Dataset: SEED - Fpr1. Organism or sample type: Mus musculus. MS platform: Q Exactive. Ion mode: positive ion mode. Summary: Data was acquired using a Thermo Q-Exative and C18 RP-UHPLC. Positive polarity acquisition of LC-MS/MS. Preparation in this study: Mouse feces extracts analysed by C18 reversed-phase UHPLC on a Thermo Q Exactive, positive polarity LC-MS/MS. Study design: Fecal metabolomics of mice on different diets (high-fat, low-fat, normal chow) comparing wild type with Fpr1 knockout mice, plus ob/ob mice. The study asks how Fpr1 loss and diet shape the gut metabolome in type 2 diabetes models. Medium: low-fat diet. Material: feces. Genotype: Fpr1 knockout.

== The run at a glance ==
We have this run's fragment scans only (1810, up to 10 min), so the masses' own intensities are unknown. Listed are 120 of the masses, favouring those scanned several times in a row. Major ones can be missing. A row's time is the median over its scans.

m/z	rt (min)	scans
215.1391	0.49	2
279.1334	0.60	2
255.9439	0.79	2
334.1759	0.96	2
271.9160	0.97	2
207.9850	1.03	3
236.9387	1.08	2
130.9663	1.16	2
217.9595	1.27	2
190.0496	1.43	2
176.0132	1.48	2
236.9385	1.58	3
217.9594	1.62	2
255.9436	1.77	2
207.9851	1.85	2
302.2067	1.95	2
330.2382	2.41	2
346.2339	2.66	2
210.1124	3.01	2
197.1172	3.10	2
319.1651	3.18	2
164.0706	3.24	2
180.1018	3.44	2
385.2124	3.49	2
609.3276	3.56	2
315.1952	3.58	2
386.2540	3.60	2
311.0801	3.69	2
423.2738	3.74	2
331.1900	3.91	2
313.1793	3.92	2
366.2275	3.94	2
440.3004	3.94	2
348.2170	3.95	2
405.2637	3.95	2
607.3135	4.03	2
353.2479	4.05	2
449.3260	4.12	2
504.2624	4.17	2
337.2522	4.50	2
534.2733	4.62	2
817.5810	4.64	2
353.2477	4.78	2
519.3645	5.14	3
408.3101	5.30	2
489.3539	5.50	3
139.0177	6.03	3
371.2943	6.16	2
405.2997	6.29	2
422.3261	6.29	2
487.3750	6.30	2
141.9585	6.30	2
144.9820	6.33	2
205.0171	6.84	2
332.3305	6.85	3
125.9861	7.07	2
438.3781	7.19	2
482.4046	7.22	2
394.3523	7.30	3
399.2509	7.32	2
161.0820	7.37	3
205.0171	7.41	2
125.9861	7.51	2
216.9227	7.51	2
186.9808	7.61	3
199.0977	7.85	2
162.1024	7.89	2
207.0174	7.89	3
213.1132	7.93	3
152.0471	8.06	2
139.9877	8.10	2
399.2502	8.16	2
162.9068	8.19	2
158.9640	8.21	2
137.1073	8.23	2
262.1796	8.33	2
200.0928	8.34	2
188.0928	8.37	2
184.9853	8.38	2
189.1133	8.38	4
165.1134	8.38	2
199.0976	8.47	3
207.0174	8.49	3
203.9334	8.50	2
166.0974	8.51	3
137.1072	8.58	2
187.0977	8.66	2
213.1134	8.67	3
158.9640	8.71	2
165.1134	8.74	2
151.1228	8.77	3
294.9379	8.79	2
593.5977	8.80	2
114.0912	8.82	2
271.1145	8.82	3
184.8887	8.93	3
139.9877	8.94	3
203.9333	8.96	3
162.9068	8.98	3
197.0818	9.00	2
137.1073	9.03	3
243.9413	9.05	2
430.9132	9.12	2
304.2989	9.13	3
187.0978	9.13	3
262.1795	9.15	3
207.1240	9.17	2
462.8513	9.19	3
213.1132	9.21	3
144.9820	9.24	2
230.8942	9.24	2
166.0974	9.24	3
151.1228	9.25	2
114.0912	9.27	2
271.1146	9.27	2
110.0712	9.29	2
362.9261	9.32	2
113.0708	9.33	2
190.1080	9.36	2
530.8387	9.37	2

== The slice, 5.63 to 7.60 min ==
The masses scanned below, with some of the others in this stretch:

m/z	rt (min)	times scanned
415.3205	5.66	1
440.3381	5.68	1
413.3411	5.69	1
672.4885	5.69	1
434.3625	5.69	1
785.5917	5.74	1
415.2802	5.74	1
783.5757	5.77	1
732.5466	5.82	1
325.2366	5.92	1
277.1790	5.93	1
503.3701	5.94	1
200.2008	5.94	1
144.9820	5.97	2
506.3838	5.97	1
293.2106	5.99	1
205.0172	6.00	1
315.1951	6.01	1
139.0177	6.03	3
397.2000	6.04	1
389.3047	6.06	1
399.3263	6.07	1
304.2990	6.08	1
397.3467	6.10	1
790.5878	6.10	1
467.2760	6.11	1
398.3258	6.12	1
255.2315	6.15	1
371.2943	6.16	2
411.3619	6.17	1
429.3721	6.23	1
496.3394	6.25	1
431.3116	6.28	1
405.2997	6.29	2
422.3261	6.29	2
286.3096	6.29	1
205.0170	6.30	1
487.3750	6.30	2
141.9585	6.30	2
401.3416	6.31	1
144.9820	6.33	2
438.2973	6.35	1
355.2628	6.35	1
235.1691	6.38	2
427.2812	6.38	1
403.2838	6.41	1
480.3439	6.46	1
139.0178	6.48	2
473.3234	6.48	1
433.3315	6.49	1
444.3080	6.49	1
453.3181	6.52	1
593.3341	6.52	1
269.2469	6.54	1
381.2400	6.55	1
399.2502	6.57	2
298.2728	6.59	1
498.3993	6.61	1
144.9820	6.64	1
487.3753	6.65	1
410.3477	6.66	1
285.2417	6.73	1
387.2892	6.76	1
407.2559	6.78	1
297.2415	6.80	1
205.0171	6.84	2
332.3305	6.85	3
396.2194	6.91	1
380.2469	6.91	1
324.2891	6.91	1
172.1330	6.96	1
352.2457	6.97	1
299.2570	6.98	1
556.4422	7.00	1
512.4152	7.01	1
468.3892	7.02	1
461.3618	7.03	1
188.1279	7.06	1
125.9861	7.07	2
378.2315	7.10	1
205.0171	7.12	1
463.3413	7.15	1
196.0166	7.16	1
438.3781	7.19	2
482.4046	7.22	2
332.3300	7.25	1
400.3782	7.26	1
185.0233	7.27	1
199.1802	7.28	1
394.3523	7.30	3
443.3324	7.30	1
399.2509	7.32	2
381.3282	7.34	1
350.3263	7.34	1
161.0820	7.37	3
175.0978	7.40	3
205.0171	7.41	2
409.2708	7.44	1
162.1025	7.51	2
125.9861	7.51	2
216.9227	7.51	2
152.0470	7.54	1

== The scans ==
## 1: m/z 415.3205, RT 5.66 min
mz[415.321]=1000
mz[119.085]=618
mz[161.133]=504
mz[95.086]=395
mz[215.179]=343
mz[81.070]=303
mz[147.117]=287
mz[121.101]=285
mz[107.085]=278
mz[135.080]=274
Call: Ion formula C27H43O3+; adduct and structure open. Estimated probability 1.00.
Peak formulas, by exact mass: 81.070 C6H9+; 95.086 C7H11+; 107.085 C8H11+; 119.085 C9H11+; 121.101 C9H13+; 135.080 C9H11O+; 147.117 C11H15+; 161.133 C12H17+; 215.179 C16H23+; 415.321 precursor

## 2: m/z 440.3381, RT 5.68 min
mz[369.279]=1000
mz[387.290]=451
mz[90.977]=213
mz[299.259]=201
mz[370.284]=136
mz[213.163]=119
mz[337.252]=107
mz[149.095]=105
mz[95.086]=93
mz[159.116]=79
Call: Level 3: C25H42O5 | [M+NH4]+ | Cholic Acid, Methyl Ester or isomer | COC(=O)CCC(C)C1CCC2C3C(O)CC4CC(O)CCC4(C)C3CC(O)C12C.
Peak formulas, by exact mass: 213.163 C16H21+; 337.252 C24H33O+; 369.279 C25H37O2+; 387.290 C25H39O3+ loss of 2 H2O + NH3

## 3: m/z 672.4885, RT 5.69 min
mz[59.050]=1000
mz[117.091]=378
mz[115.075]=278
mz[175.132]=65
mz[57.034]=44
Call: Ion C33H70NO12+, likely [M+NH4]+ of C33H66O12; structure open. Estimated probability 0.97.
Candidates for C33H66O12 [M+NH4]+, with the chance of each: CC(O)COC(C)COC(C)COC(C)COC(C)COC(C)COC(C)COC(C)COC(C)COC(C)COCC1CO1 (in silico) 0.08; CC(CO)OCC(C)OCC(C)OCC(C)OCC(C)OCC(C)OCC(C)OCC(C)OCC(C)OCC(C)OCC1CO1 (in silico) 0.03; not listed 0.89
Peak formulas, by exact mass: 57.034 C3H5O+; 59.050 C3H7O+; 115.075 C6H11O2+; 117.091 C6H13O2+; 175.132 C9H19O3+

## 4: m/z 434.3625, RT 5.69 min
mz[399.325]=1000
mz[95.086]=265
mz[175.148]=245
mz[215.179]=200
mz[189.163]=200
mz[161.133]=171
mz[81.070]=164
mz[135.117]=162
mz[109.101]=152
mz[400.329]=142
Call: Ion formula C27H48NO3+; adduct and structure open. Estimated probability 1.00.
Peak formulas, by exact mass: 81.070 C6H9+; 95.086 C7H11+; 109.101 C8H13+; 135.117 C10H15+; 161.133 C12H17+; 175.148 C13H19+; 189.163 C14H21+; 215.179 C16H23+; 399.325 C27H43O2+ loss of H2O + NH3

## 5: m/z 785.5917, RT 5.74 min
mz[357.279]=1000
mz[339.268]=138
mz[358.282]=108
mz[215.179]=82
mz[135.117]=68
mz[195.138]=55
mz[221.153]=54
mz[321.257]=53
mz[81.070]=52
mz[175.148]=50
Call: Ion formula C48H81O8+; adduct and structure open. Estimated probability 1.00.
Peak formulas, by exact mass: 81.070 C6H9+; 135.117 C10H15+; 175.148 C13H19+; 195.138 C12H19O2+; 215.179 C16H23+; 221.153 C14H21O2+; 321.257 C24H33+; 339.268 C24H35O+; 357.279 C24H37O2+

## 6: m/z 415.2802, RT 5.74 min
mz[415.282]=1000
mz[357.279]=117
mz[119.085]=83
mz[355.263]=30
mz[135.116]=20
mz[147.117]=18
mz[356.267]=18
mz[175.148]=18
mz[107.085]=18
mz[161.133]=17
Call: Tentative: Deoxycholic acid (C24H40O4, [M+Na]+), O=C(O)CCC(C)C1CCC2C3CCC4CC(O)CCC4(C)C3CC(O)C12C, or a close isomer. The isomer ChenoDeoxyCholic acid (CC(CCC(=O)O)C1CCC2C3C(O)CC4CC(O)CCC4(C)C3CCC12C) fits about as well.
Peak formulas, by exact mass: 107.085 C8H11+; 119.085 C9H11+; 135.116 C10H15+; 147.117 C11H15+; 161.133 C12H17+; 175.148 C13H19+; 355.263 C24H35O2+; 357.279 C24H37O2+; 415.282 precursor

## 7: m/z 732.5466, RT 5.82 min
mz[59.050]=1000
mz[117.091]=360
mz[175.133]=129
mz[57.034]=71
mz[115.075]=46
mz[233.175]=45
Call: [M+NH4]+ of C36H74O13: PPG (12), CC(O)COC(C)COC(C)COC(C)COC(C)COC(C)COC(C)COC(C)COC(C)COC(C)COC(C)COC(C)CO. Estimated probability 0.95.
Candidates for C36H74O13 [M+NH4]+, with the chance of each: PPG (12), CC(O)COC(C)COC(C)COC(C)COC(C)COC(C)COC(C)COC(C)COC(C)COC(C)COC(C)COC(C)CO 0.95; not listed 0.05
Peak formulas, by exact mass: 57.034 C3H5O+; 59.050 C3H7O+; 115.075 C6H11O2+; 117.091 C6H13O2+; 175.133 C9H19O3+; 233.175 C12H25O4+

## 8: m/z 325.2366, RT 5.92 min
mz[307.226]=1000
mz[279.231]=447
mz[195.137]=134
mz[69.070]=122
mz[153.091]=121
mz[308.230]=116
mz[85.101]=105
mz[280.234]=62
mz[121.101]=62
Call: Ion C19H33O4+, likely [M+H]+ of C19H32O4; structure open. Estimated probability 0.97.
Peak formulas, by exact mass: 69.070 C5H9+; 85.101 C6H13+; 121.101 C9H13+; 153.091 C9H13O2+; 195.137 C12H19O2+; 279.231 C18H31O2+ loss of CH2O2; 307.226 C19H31O3+ loss of H2O

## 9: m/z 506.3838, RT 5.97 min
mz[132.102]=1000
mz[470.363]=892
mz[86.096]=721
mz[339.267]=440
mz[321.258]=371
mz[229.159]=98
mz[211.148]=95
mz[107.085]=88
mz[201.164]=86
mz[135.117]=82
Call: Ion C30H52NO5+, likely [M+H]+ of C30H51NO5; structure open. Estimated probability 0.98.
Candidates for C30H51NO5 [M+H]+, with the chance of each: leucinodeoxycholic acid, CC(C)CC(NC(=O)CCC(C)C1CCC2C3CCC4CC(O)CCC4(C)C3CC(O)C12C)C(=O)O 0.49; Ile-DCA, CCC(C)C(NC(=O)CCC(C)C1CCC2C3CCC4CC(O)CCC4(C)C3CC(O)C12C)C(=O)O 0.11; Leucine conjugated chenodeoxycholic acid, CC(C)CC(NC(=O)CCC(C)C1CCC2C3C(O)CC4CC(O)CCC4(C)C3CCC12C)C(=O)O 0.03; not listed 0.37
Peak formulas, by exact mass: 86.096 C5H12N+; 107.085 C8H11+; 132.102 C6H14NO2+; 135.117 C10H15+; 201.164 C15H21+; 211.148 C16H19+; 229.159 C16H21O+; 470.363 C30H48NO3+ loss of 2 H2O

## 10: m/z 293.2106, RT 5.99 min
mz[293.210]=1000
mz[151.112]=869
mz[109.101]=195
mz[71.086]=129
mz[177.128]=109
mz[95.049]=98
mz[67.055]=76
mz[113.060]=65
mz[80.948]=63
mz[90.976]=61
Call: Ion formula C18H29O3+; adduct and structure open. Estimated probability 0.98.
Peak formulas, by exact mass: 67.055 C5H7+; 71.086 C5H11+; 95.049 C6H7O+; 109.101 C8H13+; 113.060 C6H9O2+; 151.112 C10H15O+; 177.128 C12H17O+; 293.210 precursor

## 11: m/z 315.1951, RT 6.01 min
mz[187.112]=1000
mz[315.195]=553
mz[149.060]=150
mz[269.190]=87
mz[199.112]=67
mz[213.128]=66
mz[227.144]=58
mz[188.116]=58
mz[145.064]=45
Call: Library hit: 1,4a-dimethyl-9-oxo-7-propan-2-yl-3,4,10,10a-tetrahydro-2H-phenanthrene-1-carboxylic acid; C20H26O3; [M+H]+; CC(C)c1ccc2c(c1)C(=O)CC1C(C)(C(=O)O)CCCC21C.
Peak formulas, by exact mass: 145.064 C10H9O+; 187.112 C13H15O+; 199.112 C14H15O+; 213.128 C15H17O+; 227.144 C16H19O+ loss of C4H8O2; 269.190 C19H25O+ loss of CH2O2; 315.195 precursor

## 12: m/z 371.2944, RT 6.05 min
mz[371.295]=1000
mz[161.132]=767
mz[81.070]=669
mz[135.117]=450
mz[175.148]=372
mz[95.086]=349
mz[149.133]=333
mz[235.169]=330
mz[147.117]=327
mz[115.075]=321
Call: Ion formula C25H39O2+; adduct and structure open. Estimated probability 1.00.
Peak formulas, by exact mass: 81.070 C6H9+; 95.086 C7H11+; 115.075 C6H11O2+; 135.117 C10H15+; 147.117 C11H15+; 149.133 C11H17+; 161.132 C12H17+; 175.148 C13H19+; 235.169 C15H23O2+; 371.295 precursor

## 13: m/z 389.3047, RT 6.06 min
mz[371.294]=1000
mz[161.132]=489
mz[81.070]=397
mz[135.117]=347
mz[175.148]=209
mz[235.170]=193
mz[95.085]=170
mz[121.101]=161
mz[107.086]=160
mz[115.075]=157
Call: Ion formula C25H41O3+; adduct and structure open. Estimated probability 1.00. Likely class: Steroids and steroid derivatives.
Peak formulas, by exact mass: 81.070 C6H9+; 95.085 C7H11+; 107.086 C8H11+; 115.075 C6H11O2+; 121.101 C9H13+; 135.117 C10H15+; 161.132 C12H17+; 175.148 C13H19+; 235.170 C15H23O2+; 371.294 C25H39O2+ loss of H2O

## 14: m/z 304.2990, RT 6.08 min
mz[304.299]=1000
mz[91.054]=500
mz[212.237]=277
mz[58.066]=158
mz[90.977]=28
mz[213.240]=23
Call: [M]+ of C21H38N: Benzododecinium, CCCCCCCCCCCC[N+](C)(C)Cc1ccccc1, or an isomer much like it. Estimated probability 0.97. Likely class: Benzene and substituted derivatives.
Peak formulas, by exact mass: 58.066 C3H8N+; 91.054 C7H7+; 212.237 C14H30N+ loss of C7H8; 304.299 precursor

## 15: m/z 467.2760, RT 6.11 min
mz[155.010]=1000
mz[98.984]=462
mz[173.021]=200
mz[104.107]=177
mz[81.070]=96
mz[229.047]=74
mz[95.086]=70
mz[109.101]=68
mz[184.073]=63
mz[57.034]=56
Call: Ion C22H44O8P+, likely [M+H]+ of C22H43O8P; structure open. Estimated probability 0.91.
Peak formulas, by exact mass: 57.034 C3H5O+; 81.070 C6H9+; 95.086 C7H11+; 98.984 H4O4P+; 109.101 C8H13+; 155.010 C3H8O5P+; 173.021 C3H10O6P+; 229.047 C6H14O7P+

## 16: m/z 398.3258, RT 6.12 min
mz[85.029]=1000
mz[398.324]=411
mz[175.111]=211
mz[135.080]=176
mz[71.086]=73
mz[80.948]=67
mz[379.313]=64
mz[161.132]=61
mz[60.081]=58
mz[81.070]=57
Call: Ion formula C23H44NO4+; adduct and structure open. Estimated probability 0.96.
Peak formulas, by exact mass: 60.081 C3H10N+; 71.086 C5H11+; 81.070 C6H9+; 85.029 C4H5O2+; 135.080 C9H11O+; 161.132 C12H17+; 175.111 C12H15O+; 398.324 precursor

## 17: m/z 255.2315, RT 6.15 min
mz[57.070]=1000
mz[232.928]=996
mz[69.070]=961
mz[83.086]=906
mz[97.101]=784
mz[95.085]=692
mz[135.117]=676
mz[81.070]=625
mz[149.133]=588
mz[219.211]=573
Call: Ion formula C16H31O2+; adduct and structure open. Estimated probability 1.00. Likely class: Fatty Acyls.
Peak formulas, by exact mass: 57.070 C4H9+; 69.070 C5H9+; 81.070 C6H9+; 83.086 C6H11+; 95.085 C7H11+; 97.101 C7H13+; 135.117 C10H15+; 219.211 C16H27+ loss of 2 H2O

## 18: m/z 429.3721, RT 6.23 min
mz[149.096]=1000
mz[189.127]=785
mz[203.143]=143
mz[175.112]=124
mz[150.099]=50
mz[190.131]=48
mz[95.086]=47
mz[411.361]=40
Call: Ion formula C29H49O2+; adduct and structure open. Estimated probability 1.00.
Peak formulas, by exact mass: 95.086 C7H11+; 149.096 C10H13O+; 175.112 C12H15O+; 189.127 C13H17O+; 203.143 C14H19O+; 411.361 C29H47O+ loss of H2O

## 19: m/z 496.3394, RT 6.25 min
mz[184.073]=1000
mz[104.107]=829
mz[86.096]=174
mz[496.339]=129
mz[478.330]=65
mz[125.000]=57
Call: [M+H]+ of LPC 16:0, C24H50NO7P (rule-based lipid annotation).
Peak formulas, by exact mass: 86.096 C5H12N+; 104.107 C5H14NO+; 125.000 C2H6O4P+; 184.073 C5H15NO4P+; 478.330 C24H49NO6P+ loss of H2O; 496.339 precursor

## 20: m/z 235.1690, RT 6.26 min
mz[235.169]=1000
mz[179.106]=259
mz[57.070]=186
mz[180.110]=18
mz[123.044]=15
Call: Ion formula C15H23O2+; adduct and structure open. Estimated probability 1.00.
Peak formulas, by exact mass: 57.070 C4H9+; 123.044 C7H7O2+; 179.106 C11H15O2+ loss of C4H8; 235.169 precursor

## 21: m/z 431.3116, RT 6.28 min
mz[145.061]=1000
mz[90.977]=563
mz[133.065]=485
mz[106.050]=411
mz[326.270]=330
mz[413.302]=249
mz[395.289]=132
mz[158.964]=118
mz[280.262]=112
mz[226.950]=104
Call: Ion C22H43N2O6+, likely [M+H]+ of C22H42N2O6; structure open. Estimated probability 0.95.
Peak formulas, by exact mass: 106.050 C3H8NO3+; 133.065 C9H9O+; 145.061 C5H9N2O3+; 326.270 C19H36NO3+; 413.302 C22H41N2O5+ loss of H2O

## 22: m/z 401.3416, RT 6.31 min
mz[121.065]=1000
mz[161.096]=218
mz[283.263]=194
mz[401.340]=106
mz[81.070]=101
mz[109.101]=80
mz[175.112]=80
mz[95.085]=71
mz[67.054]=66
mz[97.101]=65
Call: Ion formula probably C27H45O2+. Estimated probability 0.70.
Peak formulas, by exact mass: 67.054 C5H7+; 81.070 C6H9+; 95.085 C7H11+; 97.101 C7H13+; 109.101 C8H13+; 121.065 C8H9O+; 161.096 C11H13O+; 175.112 C12H15O+; 283.263 C18H35O2+; 401.340 precursor

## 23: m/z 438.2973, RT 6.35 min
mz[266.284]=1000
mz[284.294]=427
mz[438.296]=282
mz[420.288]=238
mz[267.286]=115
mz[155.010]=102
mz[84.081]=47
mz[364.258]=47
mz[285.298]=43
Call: C21H44NO6P, seen as [M+H]+: LPE O-16:1.
Peak formulas, by exact mass: 84.081 C5H10N+; 155.010 C3H8O5P+; 266.284 C18H36N+; 284.294 C18H38NO+; 420.288 C21H43NO5P+ loss of H2O; 438.296 precursor

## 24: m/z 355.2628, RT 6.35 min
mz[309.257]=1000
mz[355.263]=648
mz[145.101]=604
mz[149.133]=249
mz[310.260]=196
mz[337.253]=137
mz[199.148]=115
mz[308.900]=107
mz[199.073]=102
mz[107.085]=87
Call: Ion formula C24H35O2+; adduct and structure open. Estimated probability 1.00. Likely class: Steroids and steroid derivatives.
Peak formulas, by exact mass: 107.085 C8H11+; 145.101 C11H13+; 149.133 C11H17+; 199.148 C15H19+; 309.257 C23H33+ loss of CH2O2; 337.253 C24H33O+ loss of H2O; 355.263 precursor

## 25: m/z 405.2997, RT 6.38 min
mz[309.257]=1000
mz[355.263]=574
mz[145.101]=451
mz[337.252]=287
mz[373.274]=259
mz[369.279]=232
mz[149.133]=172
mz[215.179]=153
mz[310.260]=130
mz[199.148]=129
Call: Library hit: methyl (3alpha)-3-hydroxy-12-oxocholan-24-oate; C25H40O4; [M+H]+; COC(=O)CCC(C)C1CCC2C3CCC4CC(O)CCC4(C)C3CC(=O)C12C.
Peak formulas, by exact mass: 145.101 C11H13+; 149.133 C11H17+; 199.148 C15H19+; 215.179 C16H23+; 309.257 C23H33+; 337.252 C24H33O+; 355.263 C24H35O2+; 369.279 C25H37O2+ loss of 2 H2O; 373.274 C24H37O3+ loss of CH4O

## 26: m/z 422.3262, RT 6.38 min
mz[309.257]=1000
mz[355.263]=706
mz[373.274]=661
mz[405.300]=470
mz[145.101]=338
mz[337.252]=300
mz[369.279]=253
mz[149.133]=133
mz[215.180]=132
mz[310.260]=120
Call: Elutes with scan 25, and the two masses fit one molecule, C25H40O4, as [M+H]+ there and [M+NH4]+ here. The ion is then C25H44NO4+.
Peak formulas, by exact mass: 145.101 C11H13+; 149.133 C11H17+; 215.180 C16H23+; 309.257 C23H33+; 337.252 C24H33O+; 355.263 C24H35O2+; 369.279 C25H37O2+ loss of 2 H2O + NH3; 373.274 C24H37O3+; 405.300 C25H41O4+ loss of NH3

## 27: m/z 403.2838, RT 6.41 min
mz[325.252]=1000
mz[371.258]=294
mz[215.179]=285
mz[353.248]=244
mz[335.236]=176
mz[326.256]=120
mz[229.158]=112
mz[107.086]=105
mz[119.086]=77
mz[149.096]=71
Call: Ion formula C25H39O4+; adduct and structure open. Estimated probability 0.99. Likely class: Steroids and steroid derivatives.
Peak formulas, by exact mass: 107.086 C8H11+; 119.086 C9H11+; 149.096 C10H13O+; 215.179 C16H23+; 229.158 C16H21O+; 325.252 C23H33O+ loss of C2H6O3; 335.236 C24H31O+; 353.248 C24H33O2+; 371.258 C24H35O3+ loss of CH4O

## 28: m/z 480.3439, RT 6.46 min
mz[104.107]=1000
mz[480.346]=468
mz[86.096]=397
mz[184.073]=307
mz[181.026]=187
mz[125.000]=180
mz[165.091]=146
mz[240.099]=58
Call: Ion C24H51NO6P+, likely [M+H]+ of C24H50NO6P; structure open. Estimated probability 0.93.
Peak formulas, by exact mass: 86.096 C5H12N+; 104.107 C5H14NO+; 125.000 C2H6O4P+; 165.091 C10H13O2+; 181.026 C5H10O5P+; 184.073 C5H15NO4P+; 240.099 C8H19NO5P+; 480.346 precursor

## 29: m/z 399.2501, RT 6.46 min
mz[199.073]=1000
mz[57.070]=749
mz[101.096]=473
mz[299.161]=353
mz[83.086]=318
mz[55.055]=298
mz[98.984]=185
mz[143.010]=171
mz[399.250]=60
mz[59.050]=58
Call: [M+H]+ of C18H39O7P: Tri(butoxyethyl)phosphate, CCCCOCCOP(=O)(OCCOCCCC)OCCOCCCC. Estimated probability 0.97.
Candidates for C18H39O7P [M+H]+, with the chance of each: Tri(butoxyethyl)phosphate, CCCCOCCOP(=O)(OCCOCCCC)OCCOCCCC 0.97; not listed 0.03
Peak formulas, by exact mass: 55.055 C4H7+; 57.070 C4H9+ (piece *CCCC); 59.050 C3H7O+; 83.086 C6H11+; 98.984 H4O4P+; 101.096 C6H13O+ (piece *CCOCCCC); 143.010 C2H8O5P+; 199.073 C6H16O5P+; 299.161 C12H28O6P+ (piece *OP(=O)(OCCOCCCC)OCCOCCCC); 399.250 precursor

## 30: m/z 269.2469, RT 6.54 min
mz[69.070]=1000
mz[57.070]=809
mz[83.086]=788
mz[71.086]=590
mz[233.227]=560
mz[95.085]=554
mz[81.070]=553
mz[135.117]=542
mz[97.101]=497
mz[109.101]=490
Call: Ion formula C17H33O2+; adduct and structure open. Estimated probability 1.00.
Candidates for C17H34O3 [M+H-H2O]+, with the chance of each: methyl 7-hydroxyhexadecanoate, CCCCCCCCCC(O)CCCCCC(=O)OC 0.07; methyl 10-hydroxyhexadecanoate, CCCCCCC(O)CCCCCCCCC(=O)OC 0.07; methyl 8-hydroxyhexadecanoate, CCCCCCCCC(O)CCCCCCC(=O)OC 0.06; methyl 6-hydroxyhexadecanoate, CCCCCCCCCCC(O)CCCCC(=O)OC 0.05; methyl 9-hydroxyhexadecanoate, CCCCCCCC(O)CCCCCCCC(=O)OC 0.03; not listed 0.72
Peak formulas, by exact mass: 57.070 C4H9+; 69.070 C5H9+; 71.086 C5H11+; 81.070 C6H9+; 83.086 C6H11+; 95.085 C7H11+; 97.101 C7H13+; 109.101 C8H13+; 135.117 C10H15+; 233.227 C17H29+ loss of 2 H2O

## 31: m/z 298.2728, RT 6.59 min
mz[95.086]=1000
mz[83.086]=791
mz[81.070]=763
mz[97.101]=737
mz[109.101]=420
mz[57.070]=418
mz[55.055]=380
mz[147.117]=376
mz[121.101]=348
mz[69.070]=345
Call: Ion formula C18H36NO2+; adduct and structure open. Estimated probability 1.00.
Peak formulas, by exact mass: 55.055 C4H7+; 57.070 C4H9+; 69.070 C5H9+; 81.070 C6H9+; 83.086 C6H11+; 95.086 C7H11+; 97.101 C7H13+; 109.101 C8H13+; 121.101 C9H13+; 147.117 C11H15+

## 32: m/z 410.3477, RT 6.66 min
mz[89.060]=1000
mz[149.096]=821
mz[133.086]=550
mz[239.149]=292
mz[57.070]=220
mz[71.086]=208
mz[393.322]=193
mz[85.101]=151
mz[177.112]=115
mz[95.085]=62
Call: Ion C21H48NO6+, likely [M+NH4]+ of C21H44O6; structure open. Estimated probability 0.97.
Candidates for C21H44O6 [M+NH4]+, with the chance of each: 2-[2-[2-[2-(2-undecoxyethoxy)ethoxy]ethoxy]ethoxy]ethanol, CCCCCCCCCCCOCCOCCOCCOCCOCCO 0.48; CCCCCCC(C)CCCOCCOCCOCCOCCOCCO 0.03; not listed 0.49
Peak formulas, by exact mass: 57.070 C4H9+; 71.086 C5H11+; 85.101 C6H13+; 95.085 C7H11+; 149.096 C10H13O+; 239.149 C10H23O6+; 393.322 C21H45O6+ loss of NH3

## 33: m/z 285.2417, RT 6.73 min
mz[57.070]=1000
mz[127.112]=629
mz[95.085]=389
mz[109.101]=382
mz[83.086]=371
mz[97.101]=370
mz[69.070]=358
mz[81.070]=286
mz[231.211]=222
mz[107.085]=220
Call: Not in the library, but it fragments like FA 18:2;O offset by -12.0000 = -C. Likely C17H32O3, observed as [M+H]+. The scaffold is a hypothesis.
Peak formulas, by exact mass: 57.070 C4H9+; 69.070 C5H9+; 81.070 C6H9+; 83.086 C6H11+; 95.085 C7H11+; 97.101 C7H13+; 107.085 C8H11+; 109.101 C8H13+; 127.112 C8H15O+; 231.211 C17H27+ loss of 3 H2O

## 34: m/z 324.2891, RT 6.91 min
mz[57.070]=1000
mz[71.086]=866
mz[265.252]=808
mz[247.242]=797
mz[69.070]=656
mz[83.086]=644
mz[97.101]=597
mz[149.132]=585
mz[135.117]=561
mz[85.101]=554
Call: Level 3: related to FA 18:1 amide, with +C2H2O (+42.0106 Da). So [M+H]+ of C20H37NO2. Suggests an acetyl group added. The formula is firmer than the structure.
Peak formulas, by exact mass: 57.070 C4H9+; 69.070 C5H9+; 71.086 C5H11+; 83.086 C6H11+; 85.101 C6H13+; 97.101 C7H13+; 135.117 C10H15+; 149.132 C11H17+; 247.242 C18H31+ loss of C2H7NO2; 265.252 C18H33O+ loss of C2H5NO

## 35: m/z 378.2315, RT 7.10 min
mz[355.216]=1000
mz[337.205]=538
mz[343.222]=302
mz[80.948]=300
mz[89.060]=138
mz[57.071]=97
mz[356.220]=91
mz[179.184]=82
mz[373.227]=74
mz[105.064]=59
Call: Fragments with one fitting formula: 89.060 C4H9O2+. No confident formula. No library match.

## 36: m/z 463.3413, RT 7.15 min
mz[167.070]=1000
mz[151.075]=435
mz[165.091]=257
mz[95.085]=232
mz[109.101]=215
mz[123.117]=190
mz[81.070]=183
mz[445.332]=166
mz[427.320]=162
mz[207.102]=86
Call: Ion formula C28H47O5+; adduct and structure open. Estimated probability 0.98.
Peak formulas, by exact mass: 81.070 C6H9+; 95.085 C7H11+; 109.101 C8H13+; 123.117 C9H15+; 151.075 C9H11O2+; 165.091 C10H13O2+; 167.070 C9H11O3+; 207.102 C12H15O3+; 427.320 C28H43O3+ loss of 2 H2O; 445.332 C28H45O4+ loss of H2O

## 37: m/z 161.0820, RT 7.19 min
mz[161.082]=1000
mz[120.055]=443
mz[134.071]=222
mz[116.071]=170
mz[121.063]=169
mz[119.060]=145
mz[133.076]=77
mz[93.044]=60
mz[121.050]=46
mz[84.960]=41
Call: Ion formula C8H9N4+; adduct and structure open. Estimated probability 1.00.
Peak formulas, by exact mass: 93.044 C5H5N2+ loss of C3H4N2; 119.060 C7H7N2+ loss of CH2N2; 120.055 C6H6N3+ loss of C2H3N; 121.050 C5H5N4+ loss of C3H4; 121.063 C6H7N3+•; 134.071 C7H8N3+ loss of HCN; 161.082 precursor

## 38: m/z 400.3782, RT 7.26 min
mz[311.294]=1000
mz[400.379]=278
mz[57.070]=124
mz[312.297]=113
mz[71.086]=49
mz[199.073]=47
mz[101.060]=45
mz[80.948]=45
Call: Ion formula C24H50NO3+; adduct and structure open. Estimated probability 0.98.
Candidates for C24H50NO3 [M]+, with the chance of each: 2-hydroxyethyl-dimethyl-(2-octadecanoyloxyethyl)azanium, CCCCCCCCCCCCCCCCCC(=O)OCC[N+](C)(C)CCO 0.42; not listed 0.58
Peak formulas, by exact mass: 57.070 C4H9+; 71.086 C5H11+; 101.060 C5H9O2+; 311.294 C20H39O2+ loss of C4H11NO; 400.379 precursor

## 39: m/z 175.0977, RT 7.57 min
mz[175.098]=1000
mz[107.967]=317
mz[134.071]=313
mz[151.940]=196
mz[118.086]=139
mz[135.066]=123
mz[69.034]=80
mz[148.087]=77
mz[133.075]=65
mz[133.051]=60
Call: Ion formula probably C9H11N4+. The call may need more than this one scan.

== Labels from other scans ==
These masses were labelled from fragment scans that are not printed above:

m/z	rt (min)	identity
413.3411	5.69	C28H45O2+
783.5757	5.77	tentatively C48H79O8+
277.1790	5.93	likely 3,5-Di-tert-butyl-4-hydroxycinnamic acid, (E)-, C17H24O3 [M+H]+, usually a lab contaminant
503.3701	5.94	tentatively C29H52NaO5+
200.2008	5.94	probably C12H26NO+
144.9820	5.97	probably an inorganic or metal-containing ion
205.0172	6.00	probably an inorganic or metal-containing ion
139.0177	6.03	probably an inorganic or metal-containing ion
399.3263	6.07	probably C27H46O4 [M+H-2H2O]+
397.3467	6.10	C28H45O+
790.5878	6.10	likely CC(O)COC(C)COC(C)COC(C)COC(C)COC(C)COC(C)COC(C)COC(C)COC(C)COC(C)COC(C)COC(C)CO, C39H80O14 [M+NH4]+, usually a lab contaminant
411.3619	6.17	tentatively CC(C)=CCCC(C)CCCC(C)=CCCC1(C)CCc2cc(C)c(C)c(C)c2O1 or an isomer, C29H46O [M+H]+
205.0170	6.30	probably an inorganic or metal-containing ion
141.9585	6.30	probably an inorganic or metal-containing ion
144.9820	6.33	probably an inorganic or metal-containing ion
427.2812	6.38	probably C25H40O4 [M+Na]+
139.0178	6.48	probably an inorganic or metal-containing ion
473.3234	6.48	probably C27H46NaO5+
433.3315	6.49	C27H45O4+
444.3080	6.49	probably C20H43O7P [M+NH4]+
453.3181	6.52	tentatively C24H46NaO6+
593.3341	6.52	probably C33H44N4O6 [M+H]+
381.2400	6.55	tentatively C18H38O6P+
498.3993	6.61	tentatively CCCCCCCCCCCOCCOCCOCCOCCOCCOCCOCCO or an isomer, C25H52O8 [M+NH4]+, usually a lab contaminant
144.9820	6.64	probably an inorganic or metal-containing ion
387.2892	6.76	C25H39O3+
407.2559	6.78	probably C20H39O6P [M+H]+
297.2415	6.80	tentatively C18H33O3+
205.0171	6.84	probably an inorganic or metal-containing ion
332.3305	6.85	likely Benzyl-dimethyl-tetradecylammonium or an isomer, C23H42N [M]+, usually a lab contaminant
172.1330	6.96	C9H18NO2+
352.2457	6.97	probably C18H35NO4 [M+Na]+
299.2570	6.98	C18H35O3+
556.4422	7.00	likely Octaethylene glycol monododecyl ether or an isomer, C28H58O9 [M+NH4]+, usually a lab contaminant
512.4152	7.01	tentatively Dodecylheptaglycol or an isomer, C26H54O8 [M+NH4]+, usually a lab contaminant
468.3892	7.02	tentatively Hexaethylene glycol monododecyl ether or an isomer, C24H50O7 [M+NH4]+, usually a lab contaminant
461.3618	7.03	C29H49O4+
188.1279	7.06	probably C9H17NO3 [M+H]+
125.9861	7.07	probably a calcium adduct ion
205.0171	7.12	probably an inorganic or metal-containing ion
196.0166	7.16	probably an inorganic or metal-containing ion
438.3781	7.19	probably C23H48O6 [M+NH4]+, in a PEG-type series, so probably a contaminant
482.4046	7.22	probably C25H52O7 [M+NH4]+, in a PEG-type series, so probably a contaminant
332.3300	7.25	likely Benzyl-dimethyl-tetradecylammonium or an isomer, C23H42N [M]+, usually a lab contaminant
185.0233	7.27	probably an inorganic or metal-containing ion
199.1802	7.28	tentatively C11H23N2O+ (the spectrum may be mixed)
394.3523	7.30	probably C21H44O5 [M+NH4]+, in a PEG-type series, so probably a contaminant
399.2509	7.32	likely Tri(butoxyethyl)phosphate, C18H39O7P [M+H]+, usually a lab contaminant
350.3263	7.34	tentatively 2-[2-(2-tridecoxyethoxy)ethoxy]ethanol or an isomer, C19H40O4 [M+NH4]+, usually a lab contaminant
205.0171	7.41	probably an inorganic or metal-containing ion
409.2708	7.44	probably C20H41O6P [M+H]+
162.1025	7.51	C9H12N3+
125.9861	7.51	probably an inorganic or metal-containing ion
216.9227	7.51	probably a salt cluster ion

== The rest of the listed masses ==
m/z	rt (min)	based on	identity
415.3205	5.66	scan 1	C27H43O3+
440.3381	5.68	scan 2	tentatively Cholic Acid, Methyl Ester or an isomer, C25H42O5 [M+NH4]+
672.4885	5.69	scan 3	probably C33H66O12 [M+NH4]+
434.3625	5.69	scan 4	C27H48NO3+
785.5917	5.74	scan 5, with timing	probably [2M+H]+ of the molecule that gives 415.2802 (tentatively Deoxycholic acid or an isomer)
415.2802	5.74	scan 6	tentatively Deoxycholic acid or an isomer, C24H40O4 [M+Na]+
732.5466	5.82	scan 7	PPG (12), C36H74O13 [M+NH4]+, usually a lab contaminant
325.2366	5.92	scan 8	probably C19H32O4 [M+H]+
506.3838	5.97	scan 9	probably C30H51NO5 [M+H]+
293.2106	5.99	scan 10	C18H29O3+
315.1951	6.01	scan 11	putatively 1,4a-dimethyl-9-oxo-7-propan-2-yl-3,4,10,10a-tetrahydro-2H-phenanthrene-1-carboxylic acid, C20H26O3 [M+H]+
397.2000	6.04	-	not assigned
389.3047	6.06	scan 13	C25H41O3+
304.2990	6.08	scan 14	Benzododecinium or an isomer, C21H38N [M]+, usually a lab contaminant
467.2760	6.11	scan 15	probably C22H43O8P [M+H]+
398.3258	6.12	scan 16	C23H44NO4+
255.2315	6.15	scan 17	C16H31O2+
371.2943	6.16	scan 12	C25H39O2+
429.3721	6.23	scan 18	C29H49O2+
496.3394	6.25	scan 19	LPC 16:0, C24H50NO7P [M+H]+
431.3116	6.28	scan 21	probably C22H42N2O6 [M+H]+
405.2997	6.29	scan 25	putatively methyl (3alpha)-3-hydroxy-12-oxocholan-24-oate, C25H40O4 [M+H]+
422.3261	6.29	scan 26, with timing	probably [M+NH4]+ of the molecule that gives 405.2997 (C25H40O4)
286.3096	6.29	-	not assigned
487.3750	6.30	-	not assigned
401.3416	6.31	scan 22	tentatively C27H45O2+
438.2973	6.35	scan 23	putatively LPE O-16:1, C21H44NO6P [M+H]+
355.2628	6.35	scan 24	C24H35O2+
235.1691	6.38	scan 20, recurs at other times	C15H23O2+ (perhaps background, or a peak's tail)
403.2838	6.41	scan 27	C25H39O4+
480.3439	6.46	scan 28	probably C24H50NO6P [M+H]+
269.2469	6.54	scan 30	C17H33O2+
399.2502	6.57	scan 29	Tri(butoxyethyl)phosphate, C18H39O7P [M+H]+, usually a lab contaminant
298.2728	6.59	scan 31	C18H36NO2+
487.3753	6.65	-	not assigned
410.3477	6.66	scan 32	probably C21H44O6 [M+NH4]+
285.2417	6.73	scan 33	probably C17H32O3 [M+H]+
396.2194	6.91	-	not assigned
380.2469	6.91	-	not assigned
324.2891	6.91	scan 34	probably C20H37NO2 [M+H]+
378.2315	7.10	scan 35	not assigned
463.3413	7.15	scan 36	C28H47O5+
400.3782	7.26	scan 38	C24H50NO3+
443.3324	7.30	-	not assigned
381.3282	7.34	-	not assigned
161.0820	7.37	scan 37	C8H9N4+
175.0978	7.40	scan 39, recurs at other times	tentatively C9H11N4+ (perhaps background, or a peak's tail)
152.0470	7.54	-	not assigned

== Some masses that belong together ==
- At 5.74 min, 2 masses probably come from one molecule, tentatively Deoxycholic acid or an isomer (C24H40O4): 415.2802 [M+Na]+ and 785.5917 [2M+H]+.
- At 6.29 min, 2 masses probably come from one molecule, putatively methyl (3alpha)-3-hydroxy-12-oxocholan-24-oate (C25H40O4): 405.2997 [M+H]+ and 422.3261 [M+NH4]+.